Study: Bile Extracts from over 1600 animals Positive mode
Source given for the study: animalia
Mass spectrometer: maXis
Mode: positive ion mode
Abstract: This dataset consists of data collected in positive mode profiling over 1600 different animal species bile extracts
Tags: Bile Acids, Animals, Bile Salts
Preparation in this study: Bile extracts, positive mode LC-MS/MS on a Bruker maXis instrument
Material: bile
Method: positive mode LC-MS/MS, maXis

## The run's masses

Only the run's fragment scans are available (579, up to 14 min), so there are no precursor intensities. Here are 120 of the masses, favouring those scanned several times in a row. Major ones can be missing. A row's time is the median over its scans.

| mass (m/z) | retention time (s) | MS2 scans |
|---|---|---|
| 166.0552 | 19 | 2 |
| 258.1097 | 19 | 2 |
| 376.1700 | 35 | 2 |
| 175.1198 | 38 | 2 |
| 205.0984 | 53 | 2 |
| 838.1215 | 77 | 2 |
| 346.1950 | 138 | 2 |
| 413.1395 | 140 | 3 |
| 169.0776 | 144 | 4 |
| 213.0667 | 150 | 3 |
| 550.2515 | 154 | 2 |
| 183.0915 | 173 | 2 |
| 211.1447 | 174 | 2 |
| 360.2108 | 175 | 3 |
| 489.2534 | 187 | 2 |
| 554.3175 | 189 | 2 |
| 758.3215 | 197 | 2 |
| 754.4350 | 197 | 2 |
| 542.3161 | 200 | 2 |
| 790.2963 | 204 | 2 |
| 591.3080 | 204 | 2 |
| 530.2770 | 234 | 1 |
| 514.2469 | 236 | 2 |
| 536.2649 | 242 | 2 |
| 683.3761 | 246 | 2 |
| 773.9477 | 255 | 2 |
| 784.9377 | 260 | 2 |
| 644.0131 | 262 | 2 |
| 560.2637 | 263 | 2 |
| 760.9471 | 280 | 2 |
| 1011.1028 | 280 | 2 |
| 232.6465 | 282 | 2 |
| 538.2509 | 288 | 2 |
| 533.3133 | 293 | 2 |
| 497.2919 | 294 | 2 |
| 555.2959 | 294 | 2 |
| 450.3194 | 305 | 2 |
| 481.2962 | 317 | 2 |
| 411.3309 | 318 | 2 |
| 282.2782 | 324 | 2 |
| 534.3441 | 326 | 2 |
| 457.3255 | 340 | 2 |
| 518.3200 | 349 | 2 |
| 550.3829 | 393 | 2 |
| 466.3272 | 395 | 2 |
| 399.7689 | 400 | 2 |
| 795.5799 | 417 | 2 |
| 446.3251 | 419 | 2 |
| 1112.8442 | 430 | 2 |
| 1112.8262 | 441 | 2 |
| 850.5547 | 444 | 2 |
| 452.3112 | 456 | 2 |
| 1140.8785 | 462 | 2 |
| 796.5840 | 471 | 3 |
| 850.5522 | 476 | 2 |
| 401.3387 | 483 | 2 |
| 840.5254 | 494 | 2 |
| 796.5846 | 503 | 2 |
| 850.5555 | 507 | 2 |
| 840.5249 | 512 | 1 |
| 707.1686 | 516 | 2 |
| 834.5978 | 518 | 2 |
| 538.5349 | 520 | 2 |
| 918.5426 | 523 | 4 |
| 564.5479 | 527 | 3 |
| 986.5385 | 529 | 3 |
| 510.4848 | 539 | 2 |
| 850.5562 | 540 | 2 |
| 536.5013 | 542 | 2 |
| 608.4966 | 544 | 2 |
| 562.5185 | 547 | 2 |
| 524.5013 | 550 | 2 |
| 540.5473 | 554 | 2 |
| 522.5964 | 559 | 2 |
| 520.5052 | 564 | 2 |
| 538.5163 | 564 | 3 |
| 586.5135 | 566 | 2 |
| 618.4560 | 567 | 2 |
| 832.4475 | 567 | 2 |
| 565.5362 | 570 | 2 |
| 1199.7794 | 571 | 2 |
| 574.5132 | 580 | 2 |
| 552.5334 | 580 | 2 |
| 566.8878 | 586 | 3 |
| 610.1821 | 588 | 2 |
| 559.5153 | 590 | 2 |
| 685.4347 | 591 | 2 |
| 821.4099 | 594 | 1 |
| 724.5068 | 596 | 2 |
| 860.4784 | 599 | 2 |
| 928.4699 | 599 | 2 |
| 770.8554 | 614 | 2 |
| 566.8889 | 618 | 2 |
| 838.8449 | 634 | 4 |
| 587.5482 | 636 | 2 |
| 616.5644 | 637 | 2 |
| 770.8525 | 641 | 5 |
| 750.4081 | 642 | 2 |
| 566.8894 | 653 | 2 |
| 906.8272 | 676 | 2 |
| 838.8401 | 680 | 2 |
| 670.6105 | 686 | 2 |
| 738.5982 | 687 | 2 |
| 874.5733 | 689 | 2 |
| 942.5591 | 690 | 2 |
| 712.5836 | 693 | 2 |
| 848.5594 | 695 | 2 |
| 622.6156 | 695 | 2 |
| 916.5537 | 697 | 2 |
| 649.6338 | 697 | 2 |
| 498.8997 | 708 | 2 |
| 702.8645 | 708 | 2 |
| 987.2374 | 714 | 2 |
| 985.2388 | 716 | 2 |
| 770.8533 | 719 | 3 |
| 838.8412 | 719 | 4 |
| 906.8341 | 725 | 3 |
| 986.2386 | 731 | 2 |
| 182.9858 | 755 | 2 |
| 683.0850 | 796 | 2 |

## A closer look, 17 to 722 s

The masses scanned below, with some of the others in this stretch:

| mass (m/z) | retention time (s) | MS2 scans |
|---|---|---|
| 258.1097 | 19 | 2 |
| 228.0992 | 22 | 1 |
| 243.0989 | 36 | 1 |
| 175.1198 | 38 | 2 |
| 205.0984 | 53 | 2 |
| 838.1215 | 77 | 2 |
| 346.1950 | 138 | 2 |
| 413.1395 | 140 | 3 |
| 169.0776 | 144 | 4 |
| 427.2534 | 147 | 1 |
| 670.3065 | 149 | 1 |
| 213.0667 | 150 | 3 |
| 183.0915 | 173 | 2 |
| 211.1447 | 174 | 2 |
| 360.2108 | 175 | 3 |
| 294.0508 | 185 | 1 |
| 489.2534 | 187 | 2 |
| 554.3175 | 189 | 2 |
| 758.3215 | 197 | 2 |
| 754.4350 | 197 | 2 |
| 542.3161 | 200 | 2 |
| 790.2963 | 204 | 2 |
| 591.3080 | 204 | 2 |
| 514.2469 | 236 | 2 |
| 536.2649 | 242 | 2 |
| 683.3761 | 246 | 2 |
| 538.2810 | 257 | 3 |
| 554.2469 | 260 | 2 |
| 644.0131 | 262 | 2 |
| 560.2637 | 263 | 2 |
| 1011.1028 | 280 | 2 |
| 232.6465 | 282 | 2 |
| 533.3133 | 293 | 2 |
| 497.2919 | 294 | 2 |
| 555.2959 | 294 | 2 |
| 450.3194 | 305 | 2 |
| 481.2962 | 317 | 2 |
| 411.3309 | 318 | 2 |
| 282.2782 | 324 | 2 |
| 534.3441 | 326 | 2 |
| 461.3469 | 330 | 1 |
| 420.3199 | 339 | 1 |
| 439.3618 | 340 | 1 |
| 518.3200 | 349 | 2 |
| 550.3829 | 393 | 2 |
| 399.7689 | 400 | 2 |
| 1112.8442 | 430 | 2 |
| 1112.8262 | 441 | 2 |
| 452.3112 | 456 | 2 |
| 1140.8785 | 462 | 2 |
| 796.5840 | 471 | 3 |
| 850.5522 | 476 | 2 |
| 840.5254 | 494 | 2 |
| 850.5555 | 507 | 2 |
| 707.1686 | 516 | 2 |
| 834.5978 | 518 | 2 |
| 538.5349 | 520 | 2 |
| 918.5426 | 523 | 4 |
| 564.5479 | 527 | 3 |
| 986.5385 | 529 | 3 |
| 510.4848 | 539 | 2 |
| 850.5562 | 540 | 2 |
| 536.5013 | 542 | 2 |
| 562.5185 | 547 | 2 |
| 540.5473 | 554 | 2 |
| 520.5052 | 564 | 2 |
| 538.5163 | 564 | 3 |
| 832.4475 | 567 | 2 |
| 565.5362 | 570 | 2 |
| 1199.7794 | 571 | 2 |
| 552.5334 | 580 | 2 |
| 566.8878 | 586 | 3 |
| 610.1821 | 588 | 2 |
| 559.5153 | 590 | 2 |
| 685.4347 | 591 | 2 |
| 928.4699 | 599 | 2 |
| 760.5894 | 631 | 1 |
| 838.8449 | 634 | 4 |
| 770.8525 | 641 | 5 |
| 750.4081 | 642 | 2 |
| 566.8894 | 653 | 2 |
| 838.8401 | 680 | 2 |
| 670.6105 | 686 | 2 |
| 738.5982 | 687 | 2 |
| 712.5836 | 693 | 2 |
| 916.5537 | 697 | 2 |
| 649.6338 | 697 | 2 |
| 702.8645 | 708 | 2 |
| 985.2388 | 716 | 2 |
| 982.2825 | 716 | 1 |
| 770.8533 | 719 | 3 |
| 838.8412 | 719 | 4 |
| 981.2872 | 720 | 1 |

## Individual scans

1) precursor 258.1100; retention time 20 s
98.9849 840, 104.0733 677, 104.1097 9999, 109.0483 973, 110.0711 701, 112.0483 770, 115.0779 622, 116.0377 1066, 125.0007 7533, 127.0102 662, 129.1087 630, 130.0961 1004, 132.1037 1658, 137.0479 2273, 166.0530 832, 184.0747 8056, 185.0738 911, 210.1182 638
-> The ion is C8H21NO6P+. Likely class: Glycerophospholipids.
Assigned peaks:
  184.0747 C5H15NO4P+ (C3H6O2 lost)
  132.1037 C6H14NO2+
  125.0007 C2H6O4P+
  98.9849 H4O4P+

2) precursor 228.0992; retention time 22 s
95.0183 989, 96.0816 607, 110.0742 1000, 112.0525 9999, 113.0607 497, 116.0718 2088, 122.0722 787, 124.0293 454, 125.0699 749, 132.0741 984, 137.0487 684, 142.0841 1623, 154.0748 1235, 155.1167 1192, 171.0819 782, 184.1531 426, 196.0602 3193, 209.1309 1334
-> Small ions: 116.0718 C5H10NO2+, 96.0816 C6H10N+.

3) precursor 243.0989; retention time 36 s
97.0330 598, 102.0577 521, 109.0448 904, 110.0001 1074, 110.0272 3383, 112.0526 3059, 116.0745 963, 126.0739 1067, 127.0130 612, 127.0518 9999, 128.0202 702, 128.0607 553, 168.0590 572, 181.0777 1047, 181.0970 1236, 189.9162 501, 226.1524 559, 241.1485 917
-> C10H15N2O5+; most likely C10H14N2O5 as [M+H]+. No structure assigned.
Possible structures for C10H14N2O5 [M+H]+ (probability):
  Thymidine, Cc1cn(C2CC(O)C(CO)O2)c(=O)[nH]c1=O 10%
  5-Methyl-3-deoxyuridine, Cc1cn(C2OC(CO)CC2O)c(=O)[nH]c1=O 6%
  none of these 84%
Assigned peaks:
  181.0970 C9H13N2O2+ (CH2O3 lost)
  127.0518 C5H7N2O2+
  127.0130 C4H3N2O3+

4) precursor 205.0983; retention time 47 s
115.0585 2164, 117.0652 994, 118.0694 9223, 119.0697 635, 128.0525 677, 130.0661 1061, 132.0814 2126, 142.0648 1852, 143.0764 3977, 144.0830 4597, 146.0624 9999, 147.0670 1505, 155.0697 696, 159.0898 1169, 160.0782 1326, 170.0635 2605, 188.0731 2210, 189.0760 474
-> Tentative composition C11H13N2O2+. This scan alone may not settle the call. Much of the strong signal is not assigned to this ion.

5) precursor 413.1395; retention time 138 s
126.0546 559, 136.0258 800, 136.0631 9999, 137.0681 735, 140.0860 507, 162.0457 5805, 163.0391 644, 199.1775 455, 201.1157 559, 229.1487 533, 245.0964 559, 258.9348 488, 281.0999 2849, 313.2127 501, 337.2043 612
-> [M+H]+ of C15H20N6O8, probably N6-Threonylcarbamoyladenosine, CC(O)C(NC(=O)Nc1ncnc2c1ncn2C1OC(CO)C(O)C1O)C(=O)O. Likely class: Purine nucleosides.
Possible structures for C15H20N6O8 [M+H]+ (probability):
  N6-Threonylcarbamoyladenosine, CC(O)C(NC(=O)Nc1ncnc2c1ncn2C1OC(CO)C(O)C1O)C(=O)O 73%
  none of these 27%
Assigned peaks:
  281.0999 C10H13N6O4+ from *n1cnc2c(NC(=O)NC(C(=O)O)C(C)O)ncnc21
  163.0391 C9H7O3+
  136.0631 C5H6N5+ protonated adenine
  126.0546 C6H8NO2+

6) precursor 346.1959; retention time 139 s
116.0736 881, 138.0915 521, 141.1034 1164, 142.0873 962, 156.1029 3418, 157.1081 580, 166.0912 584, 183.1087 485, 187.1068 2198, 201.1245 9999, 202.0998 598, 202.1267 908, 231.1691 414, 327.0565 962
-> C15H28N3O6+; most likely C15H27N3O6 as [M+H]+. No structure assigned. This scan alone may not settle the call.
Assigned peaks:
  231.1691 C11H23N2O3+
  201.1245 C9H17N2O3+
  187.1068 C8H15N2O3+
  156.1029 C8H14NO2+
  142.0873 C7H12NO2+
  141.1034 C7H13N2O+
  138.0915 C8H12NO+

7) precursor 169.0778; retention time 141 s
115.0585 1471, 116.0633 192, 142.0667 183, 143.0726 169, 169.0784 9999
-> The ion is C11H9N2+. This scan alone may not settle the call.

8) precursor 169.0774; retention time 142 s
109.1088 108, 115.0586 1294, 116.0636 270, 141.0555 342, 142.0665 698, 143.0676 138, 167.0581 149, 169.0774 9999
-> The ion is C11H9N2+. This scan alone may not settle the call.

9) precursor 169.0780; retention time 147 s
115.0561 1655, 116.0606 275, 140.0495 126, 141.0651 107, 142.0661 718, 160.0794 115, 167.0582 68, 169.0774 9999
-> [M+H]+ of C11H8N2; best candidate, uncertain: Norharman, c1ccc2c(c1)[nH]c1cnccc12. Likely class: Indoles and derivatives.
Possible structures for C11H8N2 [M+H]+ (probability):
  Norharman, c1ccc2c(c1)[nH]c1cnccc12 57%
  5-Carboline, c1ccc2c(c1)[nH]c1ccncc12 5%
  none of these 38%
Assigned peaks:
  169.0774 precursor
  142.0661 C10H8N+ (HCN lost)
  140.0495 C10H6N+ (CH3N lost)
  115.0561 C9H7+ (C2H2N2 lost)

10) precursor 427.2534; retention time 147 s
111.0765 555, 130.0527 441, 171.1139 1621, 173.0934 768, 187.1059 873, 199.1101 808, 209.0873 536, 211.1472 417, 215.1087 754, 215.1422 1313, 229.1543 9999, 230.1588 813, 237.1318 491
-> Tentative composition C20H35N4O6+. This ion alone may not settle the call.
Assigned peaks:
  237.1318 C10H21O6+
  229.1543 C11H21N2O3+
  215.1422 C15H19O+
  215.1087 C14H15O2+
  211.1472 C16H19+
  209.0873 C5H13N4O5+
  187.1059 C8H15N2O3+
  173.0934 C7H13N2O3+
  171.1139 C8H15N2O2+

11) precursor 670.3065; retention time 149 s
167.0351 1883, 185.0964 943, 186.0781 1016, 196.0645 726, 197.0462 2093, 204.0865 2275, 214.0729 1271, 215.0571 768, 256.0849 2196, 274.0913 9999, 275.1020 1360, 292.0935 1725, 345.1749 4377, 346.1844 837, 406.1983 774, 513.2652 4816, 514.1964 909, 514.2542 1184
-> Candidate ion formulas, none certain: C32H48NO14+ 0.19.

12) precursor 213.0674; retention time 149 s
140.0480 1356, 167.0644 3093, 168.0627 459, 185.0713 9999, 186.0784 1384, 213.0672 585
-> C12H9N2O2+; most likely C12H8N2O2 as [M+H]+. No structure assigned.
Possible structures for C12H8N2O2 [M+H]+ (probability):
  9H-beta-carboline-3-carboxylic acid, O=C(O)c1cc2c3ccccc3nc-2c[nH]1 14%
  9H-pyrido[3,4-b]indole-3-carboxylic acid, O=C(O)c1cc2c(cn1)[nH]c1ccccc12 5%
  none of these 81%
Assigned peaks:
  213.0672 precursor
  185.0713 C11H9N2O+ (CO lost)
  140.0480 C10H6N+ (C2H3NO2 lost)

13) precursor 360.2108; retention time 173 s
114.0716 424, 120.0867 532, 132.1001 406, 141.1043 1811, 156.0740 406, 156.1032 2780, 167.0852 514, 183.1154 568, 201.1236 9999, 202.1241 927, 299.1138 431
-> C16H30N3O6+; most likely C16H29N3O6 as [M+H]+. No structure assigned. Likely class: Polypeptides. This scan alone may not settle the call.
Possible structures for C16H29N3O6 [M+H]+ (probability):
  Asp-Ile-Ile, CCC(C)C(NC(=O)C(NC(=O)C(N)CC(=O)O)C(C)CC)C(=O)O 10%
  Asp-Leu-Ile, CCC(C)C(NC(=O)C(CC(C)C)NC(=O)C(N)CC(=O)O)C(=O)O 7%
  Asp-Leu-Leu, CC(C)CC(NC(=O)C(CC(C)C)NC(=O)C(N)CC(=O)O)C(=O)O 7%
  Asp-Ile-Leu, CCC(C)C(NC(=O)C(N)CC(=O)O)C(=O)NC(CC(C)C)C(=O)O 7%
  none of these 69%
Assigned peaks:
  201.1236 C9H17N2O3+
  167.0852 C13H11+
  156.1032 C8H14NO2+
  141.1043 C7H13N2O+

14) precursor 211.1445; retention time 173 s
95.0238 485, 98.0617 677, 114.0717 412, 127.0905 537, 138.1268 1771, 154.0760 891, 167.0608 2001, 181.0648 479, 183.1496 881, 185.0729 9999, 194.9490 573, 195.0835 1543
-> Tentative composition C11H19N2O2+. Much of the strong signal is not assigned to this ion.

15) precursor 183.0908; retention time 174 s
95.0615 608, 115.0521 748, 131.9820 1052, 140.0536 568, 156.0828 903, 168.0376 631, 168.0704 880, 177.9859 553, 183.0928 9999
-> The ion is C12H11N2+. This scan alone may not settle the call.

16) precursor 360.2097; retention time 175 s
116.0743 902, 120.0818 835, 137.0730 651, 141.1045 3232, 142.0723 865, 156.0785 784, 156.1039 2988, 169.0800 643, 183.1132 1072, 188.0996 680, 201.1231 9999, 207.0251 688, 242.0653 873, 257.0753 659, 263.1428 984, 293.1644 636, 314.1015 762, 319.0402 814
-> C16H30N3O6+; most likely C16H29N3O6 as [M+H]+. No structure assigned. Likely class: Polypeptides. This scan alone may not settle the call.
Possible structures for C16H29N3O6 [M+H]+ (probability):
  Asp-Ile-Ile, CCC(C)C(NC(=O)C(NC(=O)C(N)CC(=O)O)C(C)CC)C(=O)O 10%
  Asp-Leu-Ile, CCC(C)C(NC(=O)C(CC(C)C)NC(=O)C(N)CC(=O)O)C(=O)O 7%
  Asp-Leu-Leu, CC(C)CC(NC(=O)C(CC(C)C)NC(=O)C(N)CC(=O)O)C(=O)O 7%
  Asp-Ile-Leu, CCC(C)C(NC(=O)C(N)CC(=O)O)C(=O)NC(CC(C)C)C(=O)O 7%
  none of these 69%
Assigned peaks:
  201.1231 C9H17N2O3+
  183.1132 C9H15N2O2+
  156.1039 C8H14NO2+
  137.0730 C7H9N2O+
  120.0818 C8H10N+

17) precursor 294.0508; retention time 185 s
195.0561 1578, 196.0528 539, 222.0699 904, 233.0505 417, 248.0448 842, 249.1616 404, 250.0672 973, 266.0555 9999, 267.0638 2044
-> C15H8N3O4+; most likely C15H7N3O4 as [M+H]+. No structure assigned.
Possible structures for C15H7N3O4 [M+H]+ (probability):
  O=C1C(=O)c2c(nc3c(C(=O)O)cccn23)-c2ncccc21 35%
  none of these 65%
Assigned peaks:
  266.0555 C14H8N3O3+ (CO lost)
  195.0561 C12H7N2O+ (C3HNO3 lost)

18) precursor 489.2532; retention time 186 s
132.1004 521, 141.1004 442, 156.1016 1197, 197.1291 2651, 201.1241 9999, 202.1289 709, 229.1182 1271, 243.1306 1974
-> Tentative composition C21H37N4O9+.
Assigned peaks:
  243.1306 C6H19N4O6+
  229.1182 C10H17N2O4+
  201.1241 C9H17N2O3+
  197.1291 C10H17N2O2+
  156.1016 C8H14NO2+

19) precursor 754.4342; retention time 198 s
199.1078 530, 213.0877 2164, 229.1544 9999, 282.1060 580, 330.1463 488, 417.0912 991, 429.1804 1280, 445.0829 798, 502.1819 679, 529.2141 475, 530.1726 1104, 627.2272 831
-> Not annotated.

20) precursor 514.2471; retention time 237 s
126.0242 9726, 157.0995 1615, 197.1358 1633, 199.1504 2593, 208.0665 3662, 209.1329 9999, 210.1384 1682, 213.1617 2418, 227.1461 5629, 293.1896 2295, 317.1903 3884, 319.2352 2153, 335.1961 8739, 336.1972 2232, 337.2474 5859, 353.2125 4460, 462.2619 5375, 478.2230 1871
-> Tentative composition C23H41NNaO8S+. This ion alone may not settle the call.
Assigned peaks:
  208.0665 C7H14NO4S+

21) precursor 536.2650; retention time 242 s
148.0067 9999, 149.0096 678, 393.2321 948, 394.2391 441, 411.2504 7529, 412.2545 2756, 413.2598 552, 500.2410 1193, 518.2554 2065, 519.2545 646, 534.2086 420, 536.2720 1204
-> Tentatively CC(CCC(=O)NCCS(=O)(=O)O)C1CCC2C3C(O)CC4CC(O)CCC4(C)C3CC(=O)C12C or a related isomer (C26H43NO7S, [M+Na]+). Likely class: Steroids and steroid derivatives.
Assigned peaks:
  536.2720 precursor
  518.2554 C26H41NNaO6S+ (H2O lost)
  148.0067 C4H6NO3S+

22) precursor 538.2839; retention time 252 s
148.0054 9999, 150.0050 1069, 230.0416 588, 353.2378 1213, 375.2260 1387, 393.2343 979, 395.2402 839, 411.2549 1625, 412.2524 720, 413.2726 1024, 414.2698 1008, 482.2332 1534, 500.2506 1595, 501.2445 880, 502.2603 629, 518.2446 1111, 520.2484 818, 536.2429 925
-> Tentative composition C26H45NNaO7S+. Likely class: Steroids and steroid derivatives.
Assigned peaks:
  353.2378 C17H37O5S+
  150.0050 C3H4NO6+

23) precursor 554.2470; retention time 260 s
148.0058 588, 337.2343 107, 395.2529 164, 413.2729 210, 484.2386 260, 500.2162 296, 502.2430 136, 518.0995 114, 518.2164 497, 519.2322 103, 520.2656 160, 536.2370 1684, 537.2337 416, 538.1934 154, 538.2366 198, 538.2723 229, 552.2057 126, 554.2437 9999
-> Losses from the precursor: H2O to 536.2370, 3 H2O to 500.2162.

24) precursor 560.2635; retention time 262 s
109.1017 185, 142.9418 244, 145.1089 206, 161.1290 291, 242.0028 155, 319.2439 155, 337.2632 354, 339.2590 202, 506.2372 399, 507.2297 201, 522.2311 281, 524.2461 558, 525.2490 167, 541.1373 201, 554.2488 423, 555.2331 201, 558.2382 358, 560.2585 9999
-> Losses from the precursor: 2 H2O to 524.2461, 3 H2O to 506.2372.

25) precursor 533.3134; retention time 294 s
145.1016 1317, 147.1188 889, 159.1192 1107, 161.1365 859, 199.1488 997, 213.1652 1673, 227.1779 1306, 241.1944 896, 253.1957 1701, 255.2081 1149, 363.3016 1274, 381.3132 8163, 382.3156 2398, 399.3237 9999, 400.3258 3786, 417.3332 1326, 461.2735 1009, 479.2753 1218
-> The ion is C27H49O8S+. Much of the strong signal is not assigned to this ion.

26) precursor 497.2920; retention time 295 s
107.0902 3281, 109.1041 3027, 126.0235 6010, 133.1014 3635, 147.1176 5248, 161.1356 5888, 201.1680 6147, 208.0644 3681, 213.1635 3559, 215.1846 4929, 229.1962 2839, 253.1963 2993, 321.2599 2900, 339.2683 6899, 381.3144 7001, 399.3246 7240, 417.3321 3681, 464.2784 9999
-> The ion is C27H45O6S+. Likely class: Steroids and steroid derivatives.
Assigned peaks:
  399.3246 C27H43O2+ (H2O4S lost)
  215.1846 C13H27S+
  213.1635 C16H21+
  201.1680 C12H25S+
  161.1356 C9H21S+
  147.1176 C11H15+
  133.1014 C10H13+

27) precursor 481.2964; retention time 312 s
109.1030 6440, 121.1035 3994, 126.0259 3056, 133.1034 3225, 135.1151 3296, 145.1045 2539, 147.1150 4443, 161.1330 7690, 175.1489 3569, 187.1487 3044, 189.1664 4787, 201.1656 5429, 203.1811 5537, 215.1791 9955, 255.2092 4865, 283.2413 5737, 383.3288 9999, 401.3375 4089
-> Tentative composition C27H45O5S+.
Assigned peaks:
  401.3375 C27H45O2+ (SO3 lost)
  383.3288 C27H43O+ (H2O4S lost)
  283.2413 C21H31+
  255.2092 C19H27+
  215.1791 C16H23+
  187.1487 C14H19+
  175.1489 C13H19+
  161.1330 C12H17+
  145.1045 C8H17S+
  133.1034 C7H17S+
  109.1030 C8H13+

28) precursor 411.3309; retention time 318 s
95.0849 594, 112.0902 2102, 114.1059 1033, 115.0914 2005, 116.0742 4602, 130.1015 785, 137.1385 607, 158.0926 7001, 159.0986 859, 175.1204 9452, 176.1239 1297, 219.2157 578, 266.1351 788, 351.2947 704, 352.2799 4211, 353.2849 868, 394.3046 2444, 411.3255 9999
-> Lipid FA 16:1 amide of arginine (C22H42N4O3, [M+H]+), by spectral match. Double-bond position and branching are not determined. Belongs to N-acyl amide.
Assigned peaks:
  394.3046 C22H40N3O3+ (NH3 lost)
  175.1204 C6H15N4O2+
  158.0926 C6H12N3O2+
  95.0849 C7H11+

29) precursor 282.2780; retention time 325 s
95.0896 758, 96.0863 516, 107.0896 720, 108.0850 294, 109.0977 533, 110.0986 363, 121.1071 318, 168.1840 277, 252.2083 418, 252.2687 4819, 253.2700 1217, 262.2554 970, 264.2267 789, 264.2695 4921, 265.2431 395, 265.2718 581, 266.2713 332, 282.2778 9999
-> The ion is C18H36NO+. This scan alone may not settle the call.
Assigned peaks:
  282.2778 precursor
  264.2695 C18H34N+ (H2O lost)
  252.2687 C17H34N+ (CH2O lost)

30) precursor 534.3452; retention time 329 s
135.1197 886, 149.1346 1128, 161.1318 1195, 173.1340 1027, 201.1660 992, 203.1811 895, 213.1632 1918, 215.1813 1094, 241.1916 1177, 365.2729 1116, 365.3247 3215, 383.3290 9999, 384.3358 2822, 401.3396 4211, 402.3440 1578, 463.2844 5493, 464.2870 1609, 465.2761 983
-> Tentative composition C27H52NO7S+.

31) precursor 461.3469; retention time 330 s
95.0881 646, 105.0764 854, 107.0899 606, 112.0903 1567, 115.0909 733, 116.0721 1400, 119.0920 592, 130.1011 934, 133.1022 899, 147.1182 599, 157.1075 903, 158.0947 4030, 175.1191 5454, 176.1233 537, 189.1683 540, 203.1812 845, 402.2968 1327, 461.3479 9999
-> [M+H]+ of C26H44N4O3. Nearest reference: FA 20:4 amide of arginine; the fit is partial. Class: N-acyl amide.
Assigned peaks:
  461.3479 precursor
  402.2968 C25H40NO3+ (CH5N3 lost)
  203.1812 C15H23+
  175.1191 C6H15N4O2+
  157.1075 C6H13N4O+
  147.1182 C11H15+
  133.1022 C10H13+
  116.0721 C5H10NO2+

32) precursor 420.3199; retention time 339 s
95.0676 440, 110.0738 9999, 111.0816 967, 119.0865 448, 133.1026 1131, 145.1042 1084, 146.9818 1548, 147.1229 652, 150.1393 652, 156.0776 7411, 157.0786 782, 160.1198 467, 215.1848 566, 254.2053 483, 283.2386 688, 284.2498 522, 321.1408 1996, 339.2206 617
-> C24H42N3O3+; most likely C24H41N3O3 as [M+H]+. No structure assigned. Likely class: Carboxylic acids and derivatives.
Assigned peaks:
  283.2386 C16H31N2O2+
  156.0776 C6H10N3O2+
  133.1026 C10H13+
  119.0865 C9H11+
  111.0816 C7H11O+

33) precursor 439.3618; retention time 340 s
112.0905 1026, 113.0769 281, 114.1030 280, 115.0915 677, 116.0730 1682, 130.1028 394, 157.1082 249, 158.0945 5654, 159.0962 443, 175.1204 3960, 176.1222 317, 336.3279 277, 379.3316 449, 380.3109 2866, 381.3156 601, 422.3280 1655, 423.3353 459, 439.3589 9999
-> Tentative: FA 18:1 amide of arginine (C24H46N4O3, [M+H]+). The chain is known only by its carbons and double bonds. Belongs to N-acyl amide.
Assigned peaks:
  379.3316 C23H43N2O2+ (CH4N2O lost)
  336.3279 C22H42NO+
  175.1204 C6H15N4O2+
  157.1082 C6H13N4O+
  114.1030 C5H12N3+

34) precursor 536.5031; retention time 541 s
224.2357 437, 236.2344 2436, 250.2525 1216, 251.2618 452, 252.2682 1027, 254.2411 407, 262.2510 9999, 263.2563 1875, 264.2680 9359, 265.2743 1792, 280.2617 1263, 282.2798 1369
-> ceramide; Cer 34:2;O2; C34H65NO3; [M+H]+.
Assigned peaks:
  282.2798 C18H36NO+
  280.2617 C18H34NO+
  264.2680 C18H34N+
  262.2510 C18H32N+
  252.2682 C17H34N+
  250.2525 C17H32N+
  224.2357 C15H30N+

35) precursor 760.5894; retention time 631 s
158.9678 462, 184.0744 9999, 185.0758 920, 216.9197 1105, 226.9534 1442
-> C42H83NO8P+; most likely C42H82NO8P as [M+H]+. No structure assigned. Likely class: Glycerophospholipids.
Assigned peaks:
  158.9678 CH4O7P+

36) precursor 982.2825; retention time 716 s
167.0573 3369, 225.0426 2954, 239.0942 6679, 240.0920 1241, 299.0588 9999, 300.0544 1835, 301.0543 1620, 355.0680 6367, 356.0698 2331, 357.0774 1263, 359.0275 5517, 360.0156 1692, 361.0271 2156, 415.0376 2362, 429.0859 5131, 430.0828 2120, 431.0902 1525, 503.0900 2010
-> Reads as siloxane background ion.

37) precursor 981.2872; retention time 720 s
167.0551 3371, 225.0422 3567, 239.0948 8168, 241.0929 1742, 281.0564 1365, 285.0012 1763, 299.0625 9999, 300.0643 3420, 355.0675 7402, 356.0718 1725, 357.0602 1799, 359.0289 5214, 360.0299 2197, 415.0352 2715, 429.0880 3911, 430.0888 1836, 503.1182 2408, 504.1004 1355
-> Reads as siloxane background ion.

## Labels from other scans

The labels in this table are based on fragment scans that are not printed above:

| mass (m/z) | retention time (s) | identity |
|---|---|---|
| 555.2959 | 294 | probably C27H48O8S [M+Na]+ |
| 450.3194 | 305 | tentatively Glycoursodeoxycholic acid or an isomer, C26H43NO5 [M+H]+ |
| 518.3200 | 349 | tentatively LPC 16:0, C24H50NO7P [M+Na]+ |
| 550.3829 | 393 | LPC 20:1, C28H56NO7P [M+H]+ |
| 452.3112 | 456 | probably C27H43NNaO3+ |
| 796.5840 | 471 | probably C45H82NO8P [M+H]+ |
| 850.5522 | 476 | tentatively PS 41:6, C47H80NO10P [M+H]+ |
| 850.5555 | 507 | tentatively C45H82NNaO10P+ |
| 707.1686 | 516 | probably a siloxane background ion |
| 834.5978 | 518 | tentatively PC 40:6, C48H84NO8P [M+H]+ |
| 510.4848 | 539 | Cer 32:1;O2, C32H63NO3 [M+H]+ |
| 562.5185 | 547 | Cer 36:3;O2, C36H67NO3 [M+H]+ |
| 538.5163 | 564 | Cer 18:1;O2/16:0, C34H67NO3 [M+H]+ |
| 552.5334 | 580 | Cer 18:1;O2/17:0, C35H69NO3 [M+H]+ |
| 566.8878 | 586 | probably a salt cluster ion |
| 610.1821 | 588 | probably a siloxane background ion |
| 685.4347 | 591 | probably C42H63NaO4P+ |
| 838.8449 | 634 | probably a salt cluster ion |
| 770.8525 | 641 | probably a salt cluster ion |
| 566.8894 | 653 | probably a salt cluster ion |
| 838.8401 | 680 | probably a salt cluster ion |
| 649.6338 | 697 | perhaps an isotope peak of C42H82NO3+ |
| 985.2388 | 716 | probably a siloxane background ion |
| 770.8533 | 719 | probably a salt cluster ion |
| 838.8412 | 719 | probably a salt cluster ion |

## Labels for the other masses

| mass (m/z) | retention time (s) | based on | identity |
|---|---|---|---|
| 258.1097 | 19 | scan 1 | C8H21NO6P+ |
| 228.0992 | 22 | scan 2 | unassigned |
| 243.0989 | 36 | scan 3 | probably C10H14N2O5 [M+H]+ |
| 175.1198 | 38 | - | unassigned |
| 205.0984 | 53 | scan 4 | tentatively C11H13N2O2+ (the spectrum may be mixed) |
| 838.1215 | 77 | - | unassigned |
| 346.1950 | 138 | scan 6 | probably C15H27N3O6 [M+H]+ |
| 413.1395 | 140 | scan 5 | likely N6-Threonylcarbamoyladenosine, C15H20N6O8 [M+H]+ |
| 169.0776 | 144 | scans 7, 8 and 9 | tentatively Norharman, C11H8N2 [M+H]+ |
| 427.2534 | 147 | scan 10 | tentatively C20H35N4O6+ |
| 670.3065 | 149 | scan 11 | unassigned |
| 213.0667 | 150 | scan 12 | probably C12H8N2O2 [M+H]+ |
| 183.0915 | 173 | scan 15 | probably C12H11N2+ |
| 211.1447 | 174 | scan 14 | tentatively C11H19N2O2+ (the spectrum may be mixed) |
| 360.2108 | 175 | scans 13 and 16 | probably C16H29N3O6 [M+H]+ |
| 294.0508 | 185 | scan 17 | probably C15H7N3O4 [M+H]+ |
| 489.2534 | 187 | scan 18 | tentatively C21H37N4O9+ |
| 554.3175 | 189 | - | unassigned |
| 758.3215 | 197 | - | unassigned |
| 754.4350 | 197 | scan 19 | unassigned |
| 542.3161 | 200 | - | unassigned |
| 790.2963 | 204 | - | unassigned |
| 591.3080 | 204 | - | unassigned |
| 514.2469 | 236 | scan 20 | tentatively C23H41NNaO8S+ |
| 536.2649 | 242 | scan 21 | tentatively CC(CCC(=O)NCCS(=O)(=O)O)C1CCC2C3C(O)CC4CC(O)CCC4(C)C3CC(=O)C12C or an isomer, C26H43NO7S [M+Na]+ |
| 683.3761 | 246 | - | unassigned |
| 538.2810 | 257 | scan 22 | tentatively C26H45NNaO7S+ |
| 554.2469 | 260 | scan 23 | unassigned |
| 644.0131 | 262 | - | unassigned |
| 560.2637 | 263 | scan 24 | unassigned |
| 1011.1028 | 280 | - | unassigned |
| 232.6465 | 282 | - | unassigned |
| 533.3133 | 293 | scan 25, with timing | probably [M+H]+ of the molecule that gives 555.2959 (C27H48O8S) |
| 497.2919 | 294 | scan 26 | C27H45O6S+ |
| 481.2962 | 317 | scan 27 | tentatively C27H45O5S+ |
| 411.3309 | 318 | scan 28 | putatively FA 16:1 amide of arginine, C22H42N4O3 [M+H]+ |
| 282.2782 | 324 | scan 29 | probably C18H36NO+ |
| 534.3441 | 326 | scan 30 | tentatively C27H52NO7S+ |
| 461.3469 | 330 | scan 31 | tentatively FA 20:4 amide of arginine or an isomer, C26H44N4O3 [M+H]+ |
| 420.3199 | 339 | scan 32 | probably C24H41N3O3 [M+H]+ |
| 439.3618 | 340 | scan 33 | tentatively FA 18:1 amide of arginine or an isomer, C24H46N4O3 [M+H]+ |
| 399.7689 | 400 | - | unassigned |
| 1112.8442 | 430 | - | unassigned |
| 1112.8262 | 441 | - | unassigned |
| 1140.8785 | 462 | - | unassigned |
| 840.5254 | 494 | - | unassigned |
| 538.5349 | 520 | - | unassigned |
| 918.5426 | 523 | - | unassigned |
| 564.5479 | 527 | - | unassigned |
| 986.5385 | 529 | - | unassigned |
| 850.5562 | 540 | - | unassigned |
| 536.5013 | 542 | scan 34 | Cer 34:2;O2, C34H65NO3 [M+H]+ |
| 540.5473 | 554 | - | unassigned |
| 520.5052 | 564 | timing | probably [M+H-H2O]+ of the molecule that gives 538.5163 (Cer 18:1;O2/16:0) |
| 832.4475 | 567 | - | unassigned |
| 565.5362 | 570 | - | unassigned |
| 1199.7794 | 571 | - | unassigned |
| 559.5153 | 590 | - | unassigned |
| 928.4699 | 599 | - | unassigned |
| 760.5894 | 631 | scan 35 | probably C42H82NO8P [M+H]+ |
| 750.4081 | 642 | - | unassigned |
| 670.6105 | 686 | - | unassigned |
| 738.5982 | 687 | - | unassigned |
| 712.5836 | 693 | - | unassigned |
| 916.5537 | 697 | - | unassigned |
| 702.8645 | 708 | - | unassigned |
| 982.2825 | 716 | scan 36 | probably a siloxane background ion |
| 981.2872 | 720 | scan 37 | probably a siloxane background ion |

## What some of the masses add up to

- At 294 s, 2 masses probably come from one molecule, C27H48O8S: 555.2959 [M+Na]+ and 533.3133 [M+H]+.
- At 564 s, 2 masses probably come from one molecule, Cer 18:1;O2/16:0 (C34H67NO3): 538.5163 [M+H]+ and 520.5052 [M+H-H2O]+.